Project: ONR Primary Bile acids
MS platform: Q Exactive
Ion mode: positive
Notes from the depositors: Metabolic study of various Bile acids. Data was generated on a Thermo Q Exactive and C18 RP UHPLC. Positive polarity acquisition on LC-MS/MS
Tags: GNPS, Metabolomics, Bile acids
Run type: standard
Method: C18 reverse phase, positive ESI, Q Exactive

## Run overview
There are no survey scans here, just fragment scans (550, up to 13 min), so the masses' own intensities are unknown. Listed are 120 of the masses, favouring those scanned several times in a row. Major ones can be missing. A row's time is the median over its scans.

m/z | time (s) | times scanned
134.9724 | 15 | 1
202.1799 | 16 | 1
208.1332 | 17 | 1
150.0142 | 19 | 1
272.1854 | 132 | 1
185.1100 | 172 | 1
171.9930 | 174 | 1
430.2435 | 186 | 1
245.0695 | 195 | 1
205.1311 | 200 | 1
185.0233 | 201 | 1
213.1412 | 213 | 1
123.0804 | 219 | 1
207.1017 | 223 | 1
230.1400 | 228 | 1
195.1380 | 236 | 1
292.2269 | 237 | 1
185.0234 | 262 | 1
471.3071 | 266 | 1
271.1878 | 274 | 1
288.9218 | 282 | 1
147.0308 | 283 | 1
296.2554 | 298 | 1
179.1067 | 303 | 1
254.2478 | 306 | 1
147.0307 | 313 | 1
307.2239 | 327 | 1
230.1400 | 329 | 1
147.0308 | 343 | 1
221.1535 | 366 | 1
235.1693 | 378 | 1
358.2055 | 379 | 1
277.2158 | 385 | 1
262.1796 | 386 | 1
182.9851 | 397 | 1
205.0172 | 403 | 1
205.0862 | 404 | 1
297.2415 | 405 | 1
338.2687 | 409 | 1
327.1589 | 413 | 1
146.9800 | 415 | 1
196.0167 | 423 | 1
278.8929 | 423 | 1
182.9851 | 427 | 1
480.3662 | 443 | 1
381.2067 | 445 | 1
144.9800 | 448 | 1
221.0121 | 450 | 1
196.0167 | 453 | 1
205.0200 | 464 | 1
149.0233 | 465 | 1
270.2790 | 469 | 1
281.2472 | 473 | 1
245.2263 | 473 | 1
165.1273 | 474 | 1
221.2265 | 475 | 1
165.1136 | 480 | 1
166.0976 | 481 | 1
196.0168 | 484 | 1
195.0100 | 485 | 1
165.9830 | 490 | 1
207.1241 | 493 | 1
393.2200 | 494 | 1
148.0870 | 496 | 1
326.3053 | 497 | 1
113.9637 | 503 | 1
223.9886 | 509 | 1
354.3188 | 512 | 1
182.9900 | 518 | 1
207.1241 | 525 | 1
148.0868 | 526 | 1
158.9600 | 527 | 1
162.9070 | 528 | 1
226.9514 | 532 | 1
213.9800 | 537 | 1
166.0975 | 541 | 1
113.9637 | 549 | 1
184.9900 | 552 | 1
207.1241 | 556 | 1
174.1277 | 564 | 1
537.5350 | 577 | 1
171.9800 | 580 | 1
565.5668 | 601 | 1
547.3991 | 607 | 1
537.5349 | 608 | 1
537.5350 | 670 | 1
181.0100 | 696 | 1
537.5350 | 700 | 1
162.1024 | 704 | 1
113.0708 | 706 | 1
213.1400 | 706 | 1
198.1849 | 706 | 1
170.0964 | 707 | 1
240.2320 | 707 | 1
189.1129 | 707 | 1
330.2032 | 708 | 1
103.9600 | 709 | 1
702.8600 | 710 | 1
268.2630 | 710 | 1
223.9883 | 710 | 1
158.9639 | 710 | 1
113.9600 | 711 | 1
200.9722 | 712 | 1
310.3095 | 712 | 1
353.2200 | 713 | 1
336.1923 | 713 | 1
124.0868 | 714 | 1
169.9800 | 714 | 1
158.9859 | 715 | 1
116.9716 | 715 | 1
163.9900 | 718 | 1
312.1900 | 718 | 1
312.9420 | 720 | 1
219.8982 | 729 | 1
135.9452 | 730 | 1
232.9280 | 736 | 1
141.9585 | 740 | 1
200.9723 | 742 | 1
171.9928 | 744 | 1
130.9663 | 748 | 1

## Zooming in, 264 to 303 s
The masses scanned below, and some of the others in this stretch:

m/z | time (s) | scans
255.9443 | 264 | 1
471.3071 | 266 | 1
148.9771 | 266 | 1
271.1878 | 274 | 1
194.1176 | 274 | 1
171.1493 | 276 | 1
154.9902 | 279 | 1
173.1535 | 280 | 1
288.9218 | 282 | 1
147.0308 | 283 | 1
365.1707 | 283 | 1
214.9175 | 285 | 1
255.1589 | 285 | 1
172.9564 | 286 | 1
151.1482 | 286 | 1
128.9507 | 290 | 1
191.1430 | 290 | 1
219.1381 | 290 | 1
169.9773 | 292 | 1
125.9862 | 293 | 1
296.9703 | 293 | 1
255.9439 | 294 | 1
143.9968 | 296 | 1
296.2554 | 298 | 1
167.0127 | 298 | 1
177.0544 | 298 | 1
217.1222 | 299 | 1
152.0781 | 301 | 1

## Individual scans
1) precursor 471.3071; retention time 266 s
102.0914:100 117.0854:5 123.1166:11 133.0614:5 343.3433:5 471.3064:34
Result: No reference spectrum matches. Tentative formulas, best first: C24H43N2O7+, score 0.22.

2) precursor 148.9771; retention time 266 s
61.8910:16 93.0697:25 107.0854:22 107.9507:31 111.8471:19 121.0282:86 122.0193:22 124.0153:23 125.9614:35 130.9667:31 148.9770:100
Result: Reads as inorganic or metal-containing ion. Confidence 0.80.

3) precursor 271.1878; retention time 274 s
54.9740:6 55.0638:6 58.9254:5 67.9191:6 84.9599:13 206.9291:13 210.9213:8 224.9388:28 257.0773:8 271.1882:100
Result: Reads as inorganic or metal-containing ion. A better scan would help confirm this. Confidence 0.78.

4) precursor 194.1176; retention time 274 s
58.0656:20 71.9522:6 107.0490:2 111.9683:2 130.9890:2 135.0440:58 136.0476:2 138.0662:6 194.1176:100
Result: Tentatively (4-carboxyphenyl)methyl-trimethylazanium, C[N+](C)(C)Cc1ccc(C(=O)O)cc1 (C11H16NO2, [M]+). Confidence 0.57.
Peaks:
  194.1176 precursor
  135.0440 C8H7O2+ (loss of C3H9N)
  58.0656 C3H8N+
Structure candidates for C11H16NO2 [M]+, most likely first:
  (4-carboxyphenyl)methyl-trimethylazanium, C[N+](C)(C)Cc1ccc(C(=O)O)cc1, p=57%
  (3-carboxyphenyl)methyl-trimethylazanium, C[N+](C)(C)Cc1cccc(C(=O)O)c1, p=6%
  other, p=37%

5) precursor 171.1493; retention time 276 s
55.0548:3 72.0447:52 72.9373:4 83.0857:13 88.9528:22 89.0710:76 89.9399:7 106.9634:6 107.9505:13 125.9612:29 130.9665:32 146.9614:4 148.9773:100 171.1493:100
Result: Ion formula probably C9H19N2O+.

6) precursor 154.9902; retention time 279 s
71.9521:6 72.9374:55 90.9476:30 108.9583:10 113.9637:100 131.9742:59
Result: Reads as inorganic or metal-containing ion. Confidence 0.80.

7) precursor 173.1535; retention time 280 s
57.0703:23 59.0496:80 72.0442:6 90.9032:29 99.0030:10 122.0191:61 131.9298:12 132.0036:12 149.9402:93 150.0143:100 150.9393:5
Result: The ion is C10H21O2+. Much of the strong signal is not assigned to this ion.

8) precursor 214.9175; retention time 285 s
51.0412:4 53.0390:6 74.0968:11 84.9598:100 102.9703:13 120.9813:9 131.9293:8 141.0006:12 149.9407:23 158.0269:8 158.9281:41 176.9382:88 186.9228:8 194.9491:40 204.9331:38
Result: Reads as inorganic or metal-containing ion. Confidence 0.80.

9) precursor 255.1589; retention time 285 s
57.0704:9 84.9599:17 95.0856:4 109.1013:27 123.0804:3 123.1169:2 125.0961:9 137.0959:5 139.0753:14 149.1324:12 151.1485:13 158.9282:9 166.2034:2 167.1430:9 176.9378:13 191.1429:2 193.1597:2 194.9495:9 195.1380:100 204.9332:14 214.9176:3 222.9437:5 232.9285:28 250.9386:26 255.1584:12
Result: Likely formula C14H22O4 ([M+H]+, ion C14H23O4+). Confidence 0.90.
Peaks:
  255.1584 precursor
  195.1380 C12H19O2+ (loss of C2H4O2)
  167.1430 C11H19O+ (loss of C3H4O3)
  151.1485 C11H19+
  149.1324 C11H17+
  139.0753 C8H11O2+
  137.0959 C9H13O+
  125.0961 C8H13O+
  109.1013 C8H13+
  95.0856 C7H11+
  57.0704 C4H9+

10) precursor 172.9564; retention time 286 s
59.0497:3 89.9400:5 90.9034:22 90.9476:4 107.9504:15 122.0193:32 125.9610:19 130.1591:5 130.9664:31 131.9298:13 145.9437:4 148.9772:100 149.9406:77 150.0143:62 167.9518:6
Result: Reads as inorganic or metal-containing ion. Confidence 0.80.

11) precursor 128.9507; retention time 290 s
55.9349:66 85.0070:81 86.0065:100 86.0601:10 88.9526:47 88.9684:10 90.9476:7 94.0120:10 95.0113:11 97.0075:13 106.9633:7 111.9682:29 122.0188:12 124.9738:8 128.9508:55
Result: Reads as inorganic or metal-containing ion. Confidence 0.80.

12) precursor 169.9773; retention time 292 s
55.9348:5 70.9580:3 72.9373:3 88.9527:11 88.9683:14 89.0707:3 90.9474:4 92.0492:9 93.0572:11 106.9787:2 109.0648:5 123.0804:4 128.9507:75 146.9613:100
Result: Reads as inorganic or metal-containing ion. Confidence 0.80.

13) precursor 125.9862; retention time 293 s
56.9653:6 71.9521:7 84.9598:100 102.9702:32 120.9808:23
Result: Likely calcium adduct ion: CaC3H4NO2+. Confidence 0.65.

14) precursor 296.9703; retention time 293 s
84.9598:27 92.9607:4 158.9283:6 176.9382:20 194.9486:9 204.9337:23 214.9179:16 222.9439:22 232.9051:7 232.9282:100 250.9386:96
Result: Reads as inorganic or metal-containing ion. Confidence 0.80.

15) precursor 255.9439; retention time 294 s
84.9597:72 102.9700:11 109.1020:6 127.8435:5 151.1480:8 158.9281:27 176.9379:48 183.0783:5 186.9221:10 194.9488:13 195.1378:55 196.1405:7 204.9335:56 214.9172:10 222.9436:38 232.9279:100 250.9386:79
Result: Reads as inorganic or metal-containing ion. Confidence 0.80.

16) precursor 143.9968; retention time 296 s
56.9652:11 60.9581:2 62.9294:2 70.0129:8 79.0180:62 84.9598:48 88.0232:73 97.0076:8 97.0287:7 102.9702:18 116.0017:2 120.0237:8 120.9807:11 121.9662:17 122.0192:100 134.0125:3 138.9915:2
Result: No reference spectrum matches. No formula scored well.

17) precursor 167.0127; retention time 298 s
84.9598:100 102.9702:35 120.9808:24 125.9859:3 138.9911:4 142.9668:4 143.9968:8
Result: Reads as inorganic or metal-containing ion. Confidence 0.80.

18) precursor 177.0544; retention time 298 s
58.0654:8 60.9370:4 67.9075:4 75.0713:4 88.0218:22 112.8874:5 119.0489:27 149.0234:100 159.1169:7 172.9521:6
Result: The ion is C10H9O3+. A better scan would help confirm this. Confidence 0.97.
Peaks:
  149.0234 C8H5O3+ (loss of C2H4)
  119.0489 C8H7O+ (loss of C2H2O2)
Structure candidates for C10H10O4 [M+H-H2O]+, most likely first:
  Monoethyl phthalate, CCOC(=O)c1ccccc1C(=O)O, p=26%
  other, p=74%

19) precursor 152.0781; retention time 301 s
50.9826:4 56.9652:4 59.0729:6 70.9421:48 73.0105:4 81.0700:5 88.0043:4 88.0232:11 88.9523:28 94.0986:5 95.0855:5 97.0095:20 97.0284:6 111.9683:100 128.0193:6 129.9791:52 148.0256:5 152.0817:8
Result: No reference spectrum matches. No formula scored well.

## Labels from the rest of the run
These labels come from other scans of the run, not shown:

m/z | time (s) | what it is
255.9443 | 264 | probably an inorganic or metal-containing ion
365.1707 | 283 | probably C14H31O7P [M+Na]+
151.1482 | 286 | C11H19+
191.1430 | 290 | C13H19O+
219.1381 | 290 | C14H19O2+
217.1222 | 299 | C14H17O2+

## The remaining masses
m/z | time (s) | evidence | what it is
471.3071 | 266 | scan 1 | unknown
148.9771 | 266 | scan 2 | probably an inorganic or metal-containing ion
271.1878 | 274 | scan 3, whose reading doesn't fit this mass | unknown
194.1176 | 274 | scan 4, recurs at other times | tentatively (4-carboxyphenyl)methyl-trimethylazanium, C11H16NO2 [M]+, usually a lab contaminant (perhaps background, or a peak's tail)
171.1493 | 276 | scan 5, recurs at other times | tentatively C9H19N2O+ (perhaps background, or a peak's tail)
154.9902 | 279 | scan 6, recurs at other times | probably an inorganic or metal-containing ion (perhaps background, or a peak's tail)
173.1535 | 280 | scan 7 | probably C10H21O2+ (the spectrum may be mixed)
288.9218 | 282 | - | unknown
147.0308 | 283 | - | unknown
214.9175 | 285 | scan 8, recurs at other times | probably an inorganic or metal-containing ion (perhaps background, or a peak's tail)
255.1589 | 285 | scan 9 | probably C14H22O4 [M+H]+
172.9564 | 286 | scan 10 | probably an inorganic or metal-containing ion
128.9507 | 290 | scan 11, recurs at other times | probably an inorganic or metal-containing ion (perhaps background, or a peak's tail)
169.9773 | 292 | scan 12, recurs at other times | probably an inorganic or metal-containing ion (perhaps background, or a peak's tail)
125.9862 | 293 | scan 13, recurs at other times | probably a calcium adduct ion (perhaps background, or a peak's tail)
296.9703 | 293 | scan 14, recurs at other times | probably an inorganic or metal-containing ion (perhaps background, or a peak's tail)
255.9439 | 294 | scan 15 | probably an inorganic or metal-containing ion
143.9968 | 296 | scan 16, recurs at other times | unknown (perhaps background, or a peak's tail)
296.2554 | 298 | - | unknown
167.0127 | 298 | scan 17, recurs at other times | probably an inorganic or metal-containing ion (perhaps background, or a peak's tail)
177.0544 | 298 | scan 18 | probably C10H9O3+
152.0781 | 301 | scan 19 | unknown